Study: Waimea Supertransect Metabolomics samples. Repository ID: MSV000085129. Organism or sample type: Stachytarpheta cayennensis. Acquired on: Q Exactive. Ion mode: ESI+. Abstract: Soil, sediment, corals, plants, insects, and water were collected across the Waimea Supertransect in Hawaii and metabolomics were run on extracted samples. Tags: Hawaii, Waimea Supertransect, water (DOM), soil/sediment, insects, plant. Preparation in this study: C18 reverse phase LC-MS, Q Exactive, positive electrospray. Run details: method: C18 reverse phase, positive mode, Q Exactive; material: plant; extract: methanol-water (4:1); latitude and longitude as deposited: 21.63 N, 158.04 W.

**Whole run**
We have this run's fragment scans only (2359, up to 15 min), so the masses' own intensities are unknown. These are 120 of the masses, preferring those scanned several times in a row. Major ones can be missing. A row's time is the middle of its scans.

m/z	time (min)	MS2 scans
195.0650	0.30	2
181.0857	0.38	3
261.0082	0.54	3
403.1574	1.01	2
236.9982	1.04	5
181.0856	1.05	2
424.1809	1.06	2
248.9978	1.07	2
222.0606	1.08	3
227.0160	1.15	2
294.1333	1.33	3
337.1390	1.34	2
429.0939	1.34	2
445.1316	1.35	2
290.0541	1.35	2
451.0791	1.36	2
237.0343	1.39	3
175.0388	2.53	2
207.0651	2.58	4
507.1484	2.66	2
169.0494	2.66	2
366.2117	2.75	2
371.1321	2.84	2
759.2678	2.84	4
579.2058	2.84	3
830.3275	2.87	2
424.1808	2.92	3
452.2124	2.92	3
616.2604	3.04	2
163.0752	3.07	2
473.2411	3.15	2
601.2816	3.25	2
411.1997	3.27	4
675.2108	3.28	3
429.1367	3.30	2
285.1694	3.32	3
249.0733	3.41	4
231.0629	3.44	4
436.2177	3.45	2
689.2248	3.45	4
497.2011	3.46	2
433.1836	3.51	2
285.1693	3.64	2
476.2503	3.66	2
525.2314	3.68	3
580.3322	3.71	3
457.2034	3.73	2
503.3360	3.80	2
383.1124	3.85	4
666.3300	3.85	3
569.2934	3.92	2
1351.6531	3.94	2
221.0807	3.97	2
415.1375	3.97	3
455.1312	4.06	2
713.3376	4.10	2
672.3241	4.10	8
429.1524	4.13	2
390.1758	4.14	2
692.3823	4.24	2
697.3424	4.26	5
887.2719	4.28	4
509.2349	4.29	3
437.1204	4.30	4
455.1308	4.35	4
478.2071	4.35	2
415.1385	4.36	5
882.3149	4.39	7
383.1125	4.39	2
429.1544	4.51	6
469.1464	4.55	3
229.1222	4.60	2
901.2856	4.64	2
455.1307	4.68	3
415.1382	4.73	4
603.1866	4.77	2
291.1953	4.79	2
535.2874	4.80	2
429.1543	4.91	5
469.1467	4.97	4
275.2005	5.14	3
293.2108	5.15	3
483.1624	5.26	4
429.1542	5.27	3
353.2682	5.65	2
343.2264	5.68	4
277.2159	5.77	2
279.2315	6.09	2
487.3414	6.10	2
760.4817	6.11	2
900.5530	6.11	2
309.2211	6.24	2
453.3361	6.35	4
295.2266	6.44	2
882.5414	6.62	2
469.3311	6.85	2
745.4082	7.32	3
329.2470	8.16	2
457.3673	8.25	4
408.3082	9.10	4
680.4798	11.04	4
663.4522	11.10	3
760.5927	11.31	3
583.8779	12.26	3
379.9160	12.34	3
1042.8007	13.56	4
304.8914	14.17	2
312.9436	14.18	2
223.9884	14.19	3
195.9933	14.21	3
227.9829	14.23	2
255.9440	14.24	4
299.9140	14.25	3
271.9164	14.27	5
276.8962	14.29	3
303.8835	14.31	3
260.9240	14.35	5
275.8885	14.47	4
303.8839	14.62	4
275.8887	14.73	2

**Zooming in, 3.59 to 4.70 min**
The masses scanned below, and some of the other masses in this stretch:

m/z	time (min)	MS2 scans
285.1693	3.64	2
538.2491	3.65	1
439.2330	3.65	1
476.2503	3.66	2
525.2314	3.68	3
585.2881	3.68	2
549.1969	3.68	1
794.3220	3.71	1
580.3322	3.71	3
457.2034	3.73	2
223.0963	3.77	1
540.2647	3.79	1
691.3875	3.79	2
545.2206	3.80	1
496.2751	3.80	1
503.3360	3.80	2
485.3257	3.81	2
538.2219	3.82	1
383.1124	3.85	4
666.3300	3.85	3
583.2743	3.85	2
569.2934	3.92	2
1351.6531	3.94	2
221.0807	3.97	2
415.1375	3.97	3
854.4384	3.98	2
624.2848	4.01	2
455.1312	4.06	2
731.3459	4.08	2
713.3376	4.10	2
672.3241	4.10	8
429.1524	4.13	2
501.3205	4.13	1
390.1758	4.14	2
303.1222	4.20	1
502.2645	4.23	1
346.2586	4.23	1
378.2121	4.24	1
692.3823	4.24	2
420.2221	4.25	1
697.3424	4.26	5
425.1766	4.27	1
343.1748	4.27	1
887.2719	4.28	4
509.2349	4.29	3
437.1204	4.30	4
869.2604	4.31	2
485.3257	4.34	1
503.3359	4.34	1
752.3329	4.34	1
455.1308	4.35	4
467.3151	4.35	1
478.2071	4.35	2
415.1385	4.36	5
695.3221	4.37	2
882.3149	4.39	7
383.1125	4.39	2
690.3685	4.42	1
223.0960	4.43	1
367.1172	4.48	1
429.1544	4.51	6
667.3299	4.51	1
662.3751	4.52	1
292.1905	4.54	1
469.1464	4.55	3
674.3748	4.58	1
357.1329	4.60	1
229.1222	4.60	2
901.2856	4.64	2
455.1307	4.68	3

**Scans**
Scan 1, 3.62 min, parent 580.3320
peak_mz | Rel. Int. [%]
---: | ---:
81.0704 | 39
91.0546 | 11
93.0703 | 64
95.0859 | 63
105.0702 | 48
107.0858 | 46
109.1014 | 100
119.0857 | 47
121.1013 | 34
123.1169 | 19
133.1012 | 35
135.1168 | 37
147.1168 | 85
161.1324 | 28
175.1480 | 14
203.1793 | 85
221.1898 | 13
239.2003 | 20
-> C27H50NO12+; most likely C27H46O12 as [M+NH4]+. No structure assigned.
Peaks:
m/z 81.0704 C6H9+
m/z 91.0546 C7H7+
m/z 93.0703 C7H9+
m/z 95.0859 C7H11+
m/z 105.0702 C8H9+
m/z 107.0858 C8H11+
m/z 109.1014 C8H13+
m/z 119.0857 C9H11+
m/z 121.1013 C9H13+
m/z 123.1169 C9H15+
m/z 133.1012 C10H13+
m/z 135.1168 C10H15+
m/z 147.1168 C11H15+
m/z 161.1324 C12H17+
m/z 175.1480 C13H19+
m/z 203.1793 C15H23+
m/z 221.1898 C15H25O+
m/z 239.2003 C15H27O2+

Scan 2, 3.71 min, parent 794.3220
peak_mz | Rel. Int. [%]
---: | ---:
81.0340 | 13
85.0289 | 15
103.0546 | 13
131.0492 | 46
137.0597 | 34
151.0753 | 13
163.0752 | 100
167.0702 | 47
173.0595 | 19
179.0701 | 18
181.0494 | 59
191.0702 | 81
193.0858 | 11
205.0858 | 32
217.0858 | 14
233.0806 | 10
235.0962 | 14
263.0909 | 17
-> C38H52NO17+; most likely C38H48O17 as [M+NH4]+. No structure assigned.
Peaks:
m/z 81.0340 C5H5O+
m/z 85.0289 C4H5O2+
m/z 103.0546 C8H7+
m/z 131.0492 C9H7O+
m/z 137.0597 C8H9O2+
m/z 151.0753 C9H11O2+
m/z 163.0752 C10H11O2+
m/z 167.0702 C9H11O3+
m/z 173.0595 C11H9O2+
m/z 179.0701 C10H11O3+
m/z 181.0494 C9H9O4+
m/z 191.0702 C11H11O3+
m/z 193.0858 C11H13O3+
m/z 205.0858 C12H13O3+
m/z 217.0858 C13H13O3+
m/z 233.0806 C13H13O4+
m/z 235.0962 C13H15O4+
m/z 263.0909 C14H15O5+

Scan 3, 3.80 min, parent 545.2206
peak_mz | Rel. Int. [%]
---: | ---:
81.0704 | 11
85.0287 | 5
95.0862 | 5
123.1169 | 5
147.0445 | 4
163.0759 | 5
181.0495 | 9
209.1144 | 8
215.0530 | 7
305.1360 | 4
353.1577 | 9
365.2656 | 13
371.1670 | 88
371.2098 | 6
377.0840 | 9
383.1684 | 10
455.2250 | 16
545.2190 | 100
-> C23H38NaO13+; most likely C23H38O13 as [M+Na]+. No structure assigned.
Peaks:
m/z 81.0704 C6H9+
m/z 85.0287 C4H5O2+
m/z 95.0862 C7H11+
m/z 123.1169 C9H15+
m/z 147.0445 C9H7O2+
m/z 163.0759 C10H11O2+
m/z 181.0495 C9H9O4+
m/z 209.1144 C10H18NaO3+
m/z 215.0530 C7H12NaO6+
m/z 305.1360 C15H22NaO5+
m/z 353.1577 C16H26NaO7+
m/z 371.1670 C16H28NaO8+
m/z 383.1684 C17H28NaO8+
m/z 455.2250 C21H36NaO9+ (loss of C2H2O4)
m/z 545.2190 C23H38NaO13+ precursor

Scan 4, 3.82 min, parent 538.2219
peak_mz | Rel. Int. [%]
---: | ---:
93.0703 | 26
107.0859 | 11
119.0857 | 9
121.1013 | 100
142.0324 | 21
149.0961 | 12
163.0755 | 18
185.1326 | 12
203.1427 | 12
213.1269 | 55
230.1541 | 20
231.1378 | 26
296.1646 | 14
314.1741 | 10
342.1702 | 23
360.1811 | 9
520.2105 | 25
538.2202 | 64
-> Ion formula probably C25H36N3O8S+. Likely class: Carboxylic acids and derivatives.
Peaks:
m/z 93.0703 C7H9+
m/z 107.0859 C8H11+
m/z 119.0857 C9H11+
m/z 121.1013 C9H13+
m/z 142.0324 C6H8NOS+
m/z 149.0961 C10H13O+
m/z 163.0755 C10H11O2+
m/z 185.1326 C14H17+
m/z 203.1427 C14H19O+
m/z 213.1269 C15H17O+
m/z 230.1541 C15H20NO+
m/z 231.1378 C15H19O2+
m/z 314.1741 C11H28N3O5S+
m/z 520.2105 C25H34N3O7S+ (loss of H2O)
m/z 538.2202 C25H36N3O8S+ precursor

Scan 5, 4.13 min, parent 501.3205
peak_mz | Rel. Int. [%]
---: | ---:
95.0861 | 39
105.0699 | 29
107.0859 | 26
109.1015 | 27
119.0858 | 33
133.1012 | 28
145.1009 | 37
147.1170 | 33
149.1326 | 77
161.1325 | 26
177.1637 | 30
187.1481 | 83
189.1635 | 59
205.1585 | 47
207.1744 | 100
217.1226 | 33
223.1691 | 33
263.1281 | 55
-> C30H45O6+; most likely C30H44O6 as [M+H]+. No structure assigned.
Peaks:
m/z 95.0861 C7H11+
m/z 105.0699 C8H9+
m/z 107.0859 C8H11+
m/z 109.1015 C8H13+
m/z 119.0858 C9H11+
m/z 133.1012 C10H13+
m/z 145.1009 C11H13+
m/z 147.1170 C11H15+
m/z 149.1326 C11H17+
m/z 161.1325 C12H17+
m/z 177.1637 C13H21+
m/z 187.1481 C14H19+
m/z 189.1635 C14H21+
m/z 205.1585 C14H21O+
m/z 207.1744 C14H23O+
m/z 217.1226 C14H17O2+
m/z 223.1691 C14H23O2+
m/z 263.1281 C15H19O4+

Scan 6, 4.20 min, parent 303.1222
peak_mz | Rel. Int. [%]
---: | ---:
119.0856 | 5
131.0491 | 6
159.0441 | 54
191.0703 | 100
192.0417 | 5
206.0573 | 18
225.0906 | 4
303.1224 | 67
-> The ion is best explained as C17H19O5+.
Peaks:
m/z 119.0856 C9H11+
m/z 131.0491 C9H7O+
m/z 159.0441 C10H7O2+
m/z 191.0703 C11H11O3+
m/z 206.0573 C11H10O4+•
m/z 303.1224 C17H19O5+ precursor

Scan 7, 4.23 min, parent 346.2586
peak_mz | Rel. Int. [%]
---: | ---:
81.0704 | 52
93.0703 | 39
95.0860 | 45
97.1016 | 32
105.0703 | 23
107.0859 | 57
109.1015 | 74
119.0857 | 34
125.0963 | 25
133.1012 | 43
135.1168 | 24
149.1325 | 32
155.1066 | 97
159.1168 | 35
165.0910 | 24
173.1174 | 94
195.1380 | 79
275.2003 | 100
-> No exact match. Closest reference: FA 18:1;O3 ([M+NH4]+ 348.2744), shifted by -2.0157 (-H2). That gives C18H32O5 ([M+NH4]+). Treat the relationship as a lead only.
Peaks:
m/z 105.0703 C8H9+
m/z 107.0859 C8H11+
m/z 109.1015 C8H13+
m/z 119.0857 C9H11+
m/z 125.0963 C8H13O+
m/z 133.1012 C10H13+
m/z 135.1168 C10H15+
m/z 149.1325 C11H17+
m/z 155.1066 C9H15O2+
m/z 159.1168 C12H15+
m/z 165.0910 C10H13O2+
m/z 173.1174 C9H17O3+
m/z 275.2003 C18H27O2+

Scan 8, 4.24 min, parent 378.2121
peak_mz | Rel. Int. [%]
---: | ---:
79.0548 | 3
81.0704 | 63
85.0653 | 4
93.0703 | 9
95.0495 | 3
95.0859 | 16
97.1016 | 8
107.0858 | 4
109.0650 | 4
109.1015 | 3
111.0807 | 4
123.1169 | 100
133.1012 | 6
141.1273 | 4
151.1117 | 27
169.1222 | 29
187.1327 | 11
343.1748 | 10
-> C17H32NO8+; most likely C17H28O8 as [M+NH4]+. No structure assigned.
Peaks:
m/z 81.0704 C6H9+
m/z 93.0703 C7H9+
m/z 95.0859 C7H11+
m/z 97.1016 C7H13+
m/z 107.0858 C8H11+
m/z 123.1169 C9H15+
m/z 133.1012 C10H13+
m/z 151.1117 C10H15O+
m/z 169.1222 C10H17O2+
m/z 187.1327 C10H19O3+
m/z 343.1748 C17H27O7+ (loss of H2O + NH3)

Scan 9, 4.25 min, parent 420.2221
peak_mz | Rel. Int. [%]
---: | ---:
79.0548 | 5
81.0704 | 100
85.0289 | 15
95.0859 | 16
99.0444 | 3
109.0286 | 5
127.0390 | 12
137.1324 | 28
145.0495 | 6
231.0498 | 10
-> C19H34NO9+; most likely C19H30O9 as [M+NH4]+. No structure assigned.
Peaks:
m/z 79.0548 C6H7+
m/z 81.0704 C6H9+
m/z 85.0289 C4H5O2+
m/z 95.0859 C7H11+
m/z 109.0286 C6H5O2+
m/z 127.0390 C6H7O3+
m/z 137.1324 C10H17+
m/z 145.0495 C6H9O4+
m/z 231.0498 C9H11O7+
Candidates for C19H30O9 [M+NH4]+, with the chance of each:
C=CC(C)(CCC=C(C)C)OC1OC(COC(=O)CC(=O)O)C(O)C(O)C1O (44%)
CC(C)=CCCC(C)=CCOC1OC(COC(=O)CC(=O)O)C(O)C(O)C1O (33%)
something else (23%)

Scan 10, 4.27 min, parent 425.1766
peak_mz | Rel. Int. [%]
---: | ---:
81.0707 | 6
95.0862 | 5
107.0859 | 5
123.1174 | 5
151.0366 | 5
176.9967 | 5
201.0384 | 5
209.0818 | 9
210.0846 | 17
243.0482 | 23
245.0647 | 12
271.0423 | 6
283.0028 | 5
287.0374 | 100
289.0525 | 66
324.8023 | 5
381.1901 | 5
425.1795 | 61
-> Comes out with scan 9, and together they fit one molecule, C19H30O9, as [M+NH4]+ there and [M+Na]+ here. The ion is then C19H30NaO9+.
Peaks:
m/z 81.0707 C6H9+
m/z 95.0862 C7H11+
m/z 107.0859 C8H11+
m/z 123.1174 C9H15+
m/z 151.0366 C6H8NaO3+
m/z 209.0818 C11H13O4+
m/z 243.0482 C8H12NaO7+
m/z 271.0423 C9H12NaO8+
m/z 287.0374 C9H12NaO9+
m/z 289.0525 C9H14NaO9+
m/z 425.1795 C19H30NaO9+ precursor
Candidates for C19H30O9 [M+Na]+, with the chance of each:
C=CC(C)(CCC=C(C)C)OC1OC(COC(=O)CC(=O)O)C(O)C(O)C1O (49%)
CC(C)=CCCC(C)=CCOC1OC(COC(=O)CC(=O)O)C(O)C(O)C1O (18%)
something else (33%)

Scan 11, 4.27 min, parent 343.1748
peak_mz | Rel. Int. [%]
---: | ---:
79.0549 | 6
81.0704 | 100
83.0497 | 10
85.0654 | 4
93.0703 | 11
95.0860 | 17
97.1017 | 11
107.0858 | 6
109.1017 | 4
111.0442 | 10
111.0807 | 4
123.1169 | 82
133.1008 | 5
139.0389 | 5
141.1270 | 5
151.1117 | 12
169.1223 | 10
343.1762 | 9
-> Elutes with scan 8, and the two masses fit one molecule, C17H28O8, as [M+NH4]+ there and [M+H-H2O]+ here. So this ion is probably C17H27O7+.
Peaks:
m/z 79.0549 C6H7+
m/z 81.0704 C6H9+
m/z 83.0497 C5H7O+
m/z 85.0654 C5H9O+
m/z 93.0703 C7H9+
m/z 95.0860 C7H11+
m/z 97.1017 C7H13+
m/z 107.0858 C8H11+
m/z 109.1017 C8H13+
m/z 111.0442 C6H7O2+
m/z 111.0807 C7H11O+
m/z 123.1169 C9H15+
m/z 133.1008 C10H13+
m/z 139.0389 C7H7O3+
m/z 141.1270 C9H17O+
m/z 151.1117 C10H15O+
m/z 169.1223 C10H17O2+
m/z 343.1762 C17H27O7+ precursor

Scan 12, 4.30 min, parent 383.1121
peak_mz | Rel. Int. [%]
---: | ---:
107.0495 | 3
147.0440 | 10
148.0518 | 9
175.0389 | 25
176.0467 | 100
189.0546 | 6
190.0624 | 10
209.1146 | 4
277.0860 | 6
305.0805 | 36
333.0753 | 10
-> C21H19O7+; most likely C21H18O7 as [M+H]+. No structure assigned.
Peaks:
m/z 147.0440 C9H7O2+
m/z 175.0389 C10H7O3+
m/z 176.0467 C10H8O3+•
m/z 189.0546 C11H9O3+
m/z 277.0860 C18H13O3+
m/z 305.0805 C19H13O4+ (loss of C2H6O3)
m/z 333.0753 C20H13O5+

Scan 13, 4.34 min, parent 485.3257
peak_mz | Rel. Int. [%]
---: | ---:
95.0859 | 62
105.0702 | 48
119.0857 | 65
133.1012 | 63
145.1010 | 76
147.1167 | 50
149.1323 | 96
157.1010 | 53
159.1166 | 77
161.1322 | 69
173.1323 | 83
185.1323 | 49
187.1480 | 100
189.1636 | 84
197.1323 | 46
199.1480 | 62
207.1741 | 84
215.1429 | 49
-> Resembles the [M+H]+ spectrum of Machaerogenin (CC1(CO)CC2C3=CCC4C5(C)CCC(O)C(C)(C)C5CCC4(C)C3(C)CCC23CC1OC3=O, m/z 471.3469); the precursor differs by +O -H2. Ion C30H45O5+, neutral C30H44O5. The link is tentative.
Peaks:
m/z 95.0859 C7H11+
m/z 105.0702 C8H9+
m/z 119.0857 C9H11+
m/z 133.1012 C10H13+
m/z 145.1010 C11H13+
m/z 147.1167 C11H15+
m/z 149.1323 C11H17+
m/z 157.1010 C12H13+
m/z 159.1166 C12H15+
m/z 161.1322 C12H17+
m/z 173.1323 C13H17+
m/z 185.1323 C14H17+
m/z 187.1480 C14H19+
m/z 189.1636 C14H21+
m/z 197.1323 C15H17+
m/z 199.1480 C15H19+
m/z 215.1429 C15H19O+

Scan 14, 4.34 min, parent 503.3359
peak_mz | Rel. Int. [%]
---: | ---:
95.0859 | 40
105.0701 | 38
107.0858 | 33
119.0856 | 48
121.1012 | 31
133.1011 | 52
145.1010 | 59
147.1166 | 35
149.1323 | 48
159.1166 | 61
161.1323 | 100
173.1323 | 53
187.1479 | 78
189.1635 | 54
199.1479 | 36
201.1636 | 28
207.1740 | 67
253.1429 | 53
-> Tentatively ilexgeninA, CC1CCC2(C(=O)O)CCC3(C)C(=CCC4C5(C)CCC(O)C(C)(C(=O)O)C5CCC43C)C2C1(C)O or a related isomer (C30H46O6, [M+H]+). Likely class: Prenol lipids.
Peaks:
m/z 95.0859 C7H11+
m/z 105.0701 C8H9+
m/z 107.0858 C8H11+
m/z 119.0856 C9H11+
m/z 121.1012 C9H13+
m/z 133.1011 C10H13+
m/z 145.1010 C11H13+
m/z 147.1166 C11H15+
m/z 149.1323 C11H17+
m/z 159.1166 C12H15+
m/z 161.1323 C12H17+
m/z 173.1323 C13H17+
m/z 187.1479 C14H19+
m/z 189.1635 C14H21+
m/z 199.1479 C15H19+
m/z 201.1636 C15H21+
m/z 207.1740 C14H23O+
m/z 253.1429 C14H21O4+

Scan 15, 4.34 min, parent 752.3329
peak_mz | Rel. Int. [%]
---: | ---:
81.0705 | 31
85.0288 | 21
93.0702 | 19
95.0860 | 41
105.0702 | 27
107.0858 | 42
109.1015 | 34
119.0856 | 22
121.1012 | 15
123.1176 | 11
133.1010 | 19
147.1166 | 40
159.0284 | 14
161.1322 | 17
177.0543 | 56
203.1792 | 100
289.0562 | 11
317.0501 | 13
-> C33H54NO18+; most likely C33H50O18 as [M+NH4]+. No structure assigned. Likely class: Prenol lipids.
Peaks:
m/z 81.0705 C6H9+
m/z 85.0288 C4H5O2+
m/z 93.0702 C7H9+
m/z 95.0860 C7H11+
m/z 105.0702 C8H9+
m/z 107.0858 C8H11+
m/z 109.1015 C8H13+
m/z 119.0856 C9H11+
m/z 121.1012 C9H13+
m/z 123.1176 C9H15+
m/z 133.1010 C10H13+
m/z 147.1166 C11H15+
m/z 159.0284 C6H7O5+
m/z 161.1322 C12H17+
m/z 177.0543 C10H9O3+
m/z 203.1792 C15H23+
m/z 289.0562 C11H13O9+
m/z 317.0501 C12H13O10+

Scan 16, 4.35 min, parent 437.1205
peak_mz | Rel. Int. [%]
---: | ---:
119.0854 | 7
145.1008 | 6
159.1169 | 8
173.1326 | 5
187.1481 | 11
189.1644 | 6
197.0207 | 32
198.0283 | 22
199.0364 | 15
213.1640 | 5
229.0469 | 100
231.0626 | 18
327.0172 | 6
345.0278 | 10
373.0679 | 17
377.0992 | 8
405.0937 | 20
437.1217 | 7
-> C22H22NaO8+; most likely C22H22O8 as [M+Na]+. No structure assigned.
Peaks:
m/z 119.0854 C9H11+
m/z 145.1008 C11H13+
m/z 159.1169 C12H15+
m/z 173.1326 C13H17+
m/z 187.1481 C14H19+
m/z 197.0207 C10H6NaO3+
m/z 198.0283 C10H7NaO3+•
m/z 199.0364 C10H8NaO3+
m/z 229.0469 C11H10NaO4+
m/z 231.0626 C11H12NaO4+
m/z 377.0992 C20H18NaO6+ (loss of C2H4O2)
m/z 405.0937 C21H18NaO7+ (loss of CH4O)
m/z 437.1217 C22H22NaO8+ precursor

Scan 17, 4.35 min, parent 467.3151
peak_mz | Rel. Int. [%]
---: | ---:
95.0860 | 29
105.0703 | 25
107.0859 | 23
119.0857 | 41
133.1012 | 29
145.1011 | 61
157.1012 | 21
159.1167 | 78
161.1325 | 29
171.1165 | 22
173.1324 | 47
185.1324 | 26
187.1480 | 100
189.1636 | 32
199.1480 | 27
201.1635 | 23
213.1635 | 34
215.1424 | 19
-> Appears at about the same time as scan 14, and the two masses fit one molecule, C30H46O6, as [M+H]+ there and [M+H-2H2O]+ here. The ion is then C30H43O4+.
Peaks:
m/z 95.0860 C7H11+
m/z 105.0703 C8H9+
m/z 107.0859 C8H11+
m/z 119.0857 C9H11+
m/z 133.1012 C10H13+
m/z 145.1011 C11H13+
m/z 157.1012 C12H13+
m/z 159.1167 C12H15+
m/z 161.1325 C12H17+
m/z 171.1165 C13H15+
m/z 173.1324 C13H17+
m/z 185.1324 C14H17+
m/z 187.1480 C14H19+
m/z 189.1636 C14H21+
m/z 199.1480 C15H19+
m/z 201.1635 C15H21+
m/z 213.1635 C16H21+
m/z 215.1424 C15H19O+

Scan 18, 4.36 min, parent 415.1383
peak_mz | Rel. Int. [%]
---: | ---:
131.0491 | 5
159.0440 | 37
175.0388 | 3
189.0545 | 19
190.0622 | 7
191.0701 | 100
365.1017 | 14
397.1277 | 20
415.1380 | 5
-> Comes out with scan 16, and together they fit one molecule, C22H22O8, as [M+Na]+ there and [M+H]+ here. The ion is then C22H23O8+.
Peaks:
m/z 131.0491 C9H7O+
m/z 159.0440 C10H7O2+
m/z 189.0545 C11H9O3+
m/z 191.0701 C11H11O3+
m/z 365.1017 C21H17O6+
m/z 397.1277 C22H21O7+ (loss of H2O)
m/z 415.1380 C22H23O8+ precursor

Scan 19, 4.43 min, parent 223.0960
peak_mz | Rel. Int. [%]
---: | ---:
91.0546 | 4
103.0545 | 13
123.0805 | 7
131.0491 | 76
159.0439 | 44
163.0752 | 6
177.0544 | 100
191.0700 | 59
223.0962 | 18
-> The ion is C12H15O4+.
Peaks:
m/z 103.0545 C8H7+
m/z 123.0805 C8H11O+
m/z 131.0491 C9H7O+ (loss of C3H8O3)
m/z 159.0439 C10H7O2+
m/z 163.0752 C10H11O2+ (loss of C2H4O2)
m/z 177.0544 C10H9O3+ (loss of C2H6O)
m/z 191.0700 C11H11O3+ (loss of CH4O)
m/z 223.0962 C12H15O4+ precursor

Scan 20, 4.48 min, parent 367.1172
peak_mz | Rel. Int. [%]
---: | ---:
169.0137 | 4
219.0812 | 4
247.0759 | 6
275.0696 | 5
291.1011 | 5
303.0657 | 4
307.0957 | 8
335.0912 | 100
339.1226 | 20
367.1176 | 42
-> Ion formula probably C21H19O6+.
Peaks:
m/z 169.0137 C7H5O5+
m/z 219.0812 C16H11O+
m/z 247.0759 C17H11O2+
m/z 275.0696 C18H11O3+ (loss of C3H8O3)
m/z 291.1011 C19H15O3+ (loss of C2H4O3)
m/z 307.0957 C19H15O4+ (loss of C2H4O2)
m/z 335.0912 C20H15O5+ (loss of CH4O)
m/z 339.1226 C20H19O5+ (loss of CO)
m/z 367.1176 C21H19O6+ precursor

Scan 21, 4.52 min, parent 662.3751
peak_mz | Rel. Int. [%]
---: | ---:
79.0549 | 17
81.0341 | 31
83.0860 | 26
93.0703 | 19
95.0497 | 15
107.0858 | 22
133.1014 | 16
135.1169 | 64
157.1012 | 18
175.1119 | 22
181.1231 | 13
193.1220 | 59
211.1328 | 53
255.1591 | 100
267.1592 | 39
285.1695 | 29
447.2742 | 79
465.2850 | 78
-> C32H56NO13+; most likely C32H52O13 as [M+NH4]+. No structure assigned.
Peaks:
m/z 79.0549 C6H7+
m/z 81.0341 C5H5O+
m/z 83.0860 C6H11+
m/z 93.0703 C7H9+
m/z 95.0497 C6H7O+
m/z 107.0858 C8H11+
m/z 133.1014 C10H13+
m/z 135.1169 C10H15+
m/z 157.1012 C12H13+
m/z 175.1119 C12H15O+
m/z 181.1231 C11H17O2+
m/z 193.1220 C12H17O2+
m/z 211.1328 C12H19O3+
m/z 255.1591 C14H23O4+
m/z 267.1592 C15H23O4+
m/z 285.1695 C15H25O5+
m/z 465.2850 C26H41O7+

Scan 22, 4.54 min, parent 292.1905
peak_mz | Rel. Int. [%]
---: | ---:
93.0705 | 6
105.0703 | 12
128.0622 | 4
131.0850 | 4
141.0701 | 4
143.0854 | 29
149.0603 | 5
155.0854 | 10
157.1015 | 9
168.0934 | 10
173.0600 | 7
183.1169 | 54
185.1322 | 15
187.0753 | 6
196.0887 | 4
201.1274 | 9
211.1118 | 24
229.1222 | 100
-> C17H26NO3+; most likely C17H22O3 as [M+NH4]+. No structure assigned.
Peaks:
m/z 93.0705 C7H9+
m/z 105.0703 C8H9+
m/z 143.0854 C11H11+
m/z 149.0603 C9H9O2+
m/z 155.0854 C12H11+
m/z 157.1015 C12H13+
m/z 183.1169 C14H15+
m/z 185.1322 C14H17+
m/z 201.1274 C14H17O+ (loss of C3H9NO2)
m/z 211.1118 C15H15O+
m/z 229.1222 C15H17O2+

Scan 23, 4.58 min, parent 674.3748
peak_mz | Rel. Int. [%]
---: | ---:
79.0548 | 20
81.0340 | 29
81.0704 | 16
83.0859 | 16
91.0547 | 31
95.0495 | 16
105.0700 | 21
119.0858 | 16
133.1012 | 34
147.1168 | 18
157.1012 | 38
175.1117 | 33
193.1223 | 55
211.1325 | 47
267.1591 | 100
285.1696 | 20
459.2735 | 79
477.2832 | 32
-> C33H56NO13+; most likely C33H52O13 as [M+NH4]+. No structure assigned.
Peaks:
m/z 79.0548 C6H7+
m/z 81.0340 C5H5O+
m/z 81.0704 C6H9+
m/z 83.0859 C6H11+
m/z 91.0547 C7H7+
m/z 95.0495 C6H7O+
m/z 105.0700 C8H9+
m/z 119.0858 C9H11+
m/z 133.1012 C10H13+
m/z 147.1168 C11H15+
m/z 157.1012 C12H13+
m/z 175.1117 C12H15O+
m/z 193.1223 C12H17O2+
m/z 211.1325 C12H19O3+
m/z 267.1591 C15H23O4+
m/z 285.1696 C15H25O5+

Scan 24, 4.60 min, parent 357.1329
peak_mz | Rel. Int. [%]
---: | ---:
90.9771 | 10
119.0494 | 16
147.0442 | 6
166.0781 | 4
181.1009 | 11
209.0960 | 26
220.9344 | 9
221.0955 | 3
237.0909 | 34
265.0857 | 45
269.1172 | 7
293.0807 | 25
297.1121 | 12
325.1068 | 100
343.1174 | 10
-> C20H21O6+; most likely C20H20O6 as [M+H]+. No structure assigned.
Peaks:
m/z 119.0494 C8H7O+
m/z 147.0442 C9H7O2+
m/z 181.1009 C14H13+
m/z 209.0960 C15H13O+
m/z 237.0909 C16H13O2+
m/z 265.0857 C17H13O3+ (loss of C3H8O3)
m/z 269.1172 C17H17O3+ (loss of C3H4O3)
m/z 293.0807 C18H13O4+
m/z 297.1121 C18H17O4+ (loss of C2H4O2)
m/z 325.1068 C19H17O5+ (loss of CH4O)
m/z 343.1174 C19H19O6+ (loss of CH2)

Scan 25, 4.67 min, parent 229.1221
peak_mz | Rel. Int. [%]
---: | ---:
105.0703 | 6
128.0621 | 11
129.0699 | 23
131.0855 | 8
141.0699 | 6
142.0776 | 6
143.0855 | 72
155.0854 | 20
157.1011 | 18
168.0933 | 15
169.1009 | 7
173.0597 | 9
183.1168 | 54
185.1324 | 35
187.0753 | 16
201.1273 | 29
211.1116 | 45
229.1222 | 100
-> The ion is C15H17O2+.
Peaks:
m/z 105.0703 C8H9+
m/z 128.0621 C10H8+•
m/z 129.0699 C10H9+
m/z 131.0855 C10H11+ (loss of C5H6O2)
m/z 141.0699 C11H9+ (loss of C4H8O2)
m/z 143.0855 C11H11+ (loss of C4H6O2)
m/z 155.0854 C12H11+ (loss of C3H6O2)
m/z 157.1011 C12H13+ (loss of C3H4O2)
m/z 168.0933 C13H12+•
m/z 169.1009 C13H13+ (loss of C2H4O2)
m/z 173.0597 C11H9O2+ (loss of C4H8)
m/z 183.1168 C14H15+ (loss of CH2O2)
m/z 185.1324 C14H17+ (loss of CO2)
m/z 187.0753 C12H11O2+ (loss of C3H6)
m/z 201.1273 C14H17O+ (loss of CO)
m/z 211.1116 C15H15O+ (loss of H2O)
m/z 229.1222 C15H17O2+ precursor

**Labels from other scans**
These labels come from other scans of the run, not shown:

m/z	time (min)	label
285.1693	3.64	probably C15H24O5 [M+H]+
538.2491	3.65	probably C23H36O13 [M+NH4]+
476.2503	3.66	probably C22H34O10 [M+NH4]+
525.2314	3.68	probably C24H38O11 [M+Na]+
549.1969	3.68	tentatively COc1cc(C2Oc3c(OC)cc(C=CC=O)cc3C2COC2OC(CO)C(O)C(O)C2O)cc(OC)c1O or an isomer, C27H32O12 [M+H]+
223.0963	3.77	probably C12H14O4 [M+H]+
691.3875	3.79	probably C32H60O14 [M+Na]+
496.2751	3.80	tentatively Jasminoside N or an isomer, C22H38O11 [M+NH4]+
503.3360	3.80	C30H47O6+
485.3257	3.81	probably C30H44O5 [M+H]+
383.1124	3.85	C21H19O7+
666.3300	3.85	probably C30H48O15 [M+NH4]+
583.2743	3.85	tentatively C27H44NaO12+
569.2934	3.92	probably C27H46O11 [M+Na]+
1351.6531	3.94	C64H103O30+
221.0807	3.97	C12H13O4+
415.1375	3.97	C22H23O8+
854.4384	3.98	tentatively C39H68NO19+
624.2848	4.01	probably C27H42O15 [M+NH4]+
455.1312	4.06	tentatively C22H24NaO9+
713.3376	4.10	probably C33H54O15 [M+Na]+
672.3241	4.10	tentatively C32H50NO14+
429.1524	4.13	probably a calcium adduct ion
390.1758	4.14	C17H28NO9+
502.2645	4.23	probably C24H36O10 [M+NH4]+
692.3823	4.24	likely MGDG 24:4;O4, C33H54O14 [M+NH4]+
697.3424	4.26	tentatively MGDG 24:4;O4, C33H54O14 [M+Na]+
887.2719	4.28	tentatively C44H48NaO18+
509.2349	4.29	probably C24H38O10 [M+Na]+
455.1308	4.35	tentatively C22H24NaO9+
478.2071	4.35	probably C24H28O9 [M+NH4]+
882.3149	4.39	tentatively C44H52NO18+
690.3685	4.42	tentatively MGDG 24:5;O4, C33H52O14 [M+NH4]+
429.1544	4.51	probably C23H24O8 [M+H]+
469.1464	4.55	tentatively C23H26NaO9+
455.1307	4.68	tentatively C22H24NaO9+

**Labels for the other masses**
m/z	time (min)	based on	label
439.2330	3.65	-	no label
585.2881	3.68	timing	probably [M+Na]+ of the molecule that gives 580.3322 (C27H46O12)
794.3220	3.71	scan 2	probably C38H48O17 [M+NH4]+
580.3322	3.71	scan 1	probably C27H46O12 [M+NH4]+
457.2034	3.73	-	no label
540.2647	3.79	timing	probably [M+NH4]+ of the molecule that gives 545.2206 (C23H38O13)
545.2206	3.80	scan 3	probably C23H38O13 [M+Na]+
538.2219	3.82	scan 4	tentatively C25H36N3O8S+
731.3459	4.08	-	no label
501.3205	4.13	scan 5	probably C30H44O6 [M+H]+
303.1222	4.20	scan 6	C17H19O5+
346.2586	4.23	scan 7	probably C18H32O5 [M+NH4]+
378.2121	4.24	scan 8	probably C17H28O8 [M+NH4]+
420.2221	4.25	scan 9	probably C19H30O9 [M+NH4]+
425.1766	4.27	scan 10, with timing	probably [M+Na]+ of the molecule that gives 420.2221 (C19H30O9)
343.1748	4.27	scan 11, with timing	probably [M+H-H2O]+ of the molecule that gives 378.2121 (C17H28O8)
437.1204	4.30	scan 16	probably C22H22O8 [M+Na]+
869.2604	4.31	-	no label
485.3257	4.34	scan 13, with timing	probably [M+H-H2O]+ of the molecule that gives 503.3359 (tentatively ilexgeninA or an isomer)
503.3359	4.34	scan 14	tentatively ilexgeninA or an isomer, C30H46O6 [M+H]+
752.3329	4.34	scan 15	probably C33H50O18 [M+NH4]+
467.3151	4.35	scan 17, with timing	probably [M+H-2H2O]+ of the molecule that gives 503.3359 (tentatively ilexgeninA or an isomer)
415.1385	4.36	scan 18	C22H23O8+
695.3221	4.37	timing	probably [M+Na]+ of the molecule that gives 690.3685 (tentatively MGDG 24:5;O4)
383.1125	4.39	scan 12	probably C21H18O7 [M+H]+
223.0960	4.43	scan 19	C12H15O4+
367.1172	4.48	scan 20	tentatively C21H19O6+
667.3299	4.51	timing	probably [M+Na]+ of the molecule that gives 662.3751 (C32H52O13)
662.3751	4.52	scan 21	probably C32H52O13 [M+NH4]+
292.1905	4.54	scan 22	probably C17H22O3 [M+NH4]+
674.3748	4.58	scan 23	probably C33H52O13 [M+NH4]+
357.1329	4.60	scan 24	probably C20H20O6 [M+H]+
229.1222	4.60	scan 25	C15H17O2+
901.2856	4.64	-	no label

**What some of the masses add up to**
- At 3.71 min, 2 masses probably come from one molecule, C27H46O12: 580.3322 [M+NH4]+ and 585.2881 [M+Na]+.
- At 3.80 min, 2 masses probably come from one molecule, C23H38O13: 545.2206 [M+Na]+ and 540.2647 [M+NH4]+.
- At 4.24 min, 2 masses probably come from one molecule, C17H28O8: 378.2121 [M+NH4]+ and 343.1748 [M+H-H2O]+.
- At 4.25 min, 2 masses probably come from one molecule, C19H30O9: 420.2221 [M+NH4]+ and 425.1766 [M+Na]+.
- At 4.34 min, 3 masses probably come from one molecule, tentatively ilexgeninA or an isomer (C30H46O6): 503.3359 [M+H]+, 485.3257 [M+H-H2O]+ and 467.3151 [M+H-2H2O]+.
- At 4.42 min, 2 masses probably come from one molecule, tentatively MGDG 24:5;O4 (C33H52O14): 690.3685 [M+NH4]+ and 695.3221 [M+Na]+.
- At 4.52 min, 2 masses probably come from one molecule, C32H52O13: 662.3751 [M+NH4]+ and 667.3299 [M+Na]+.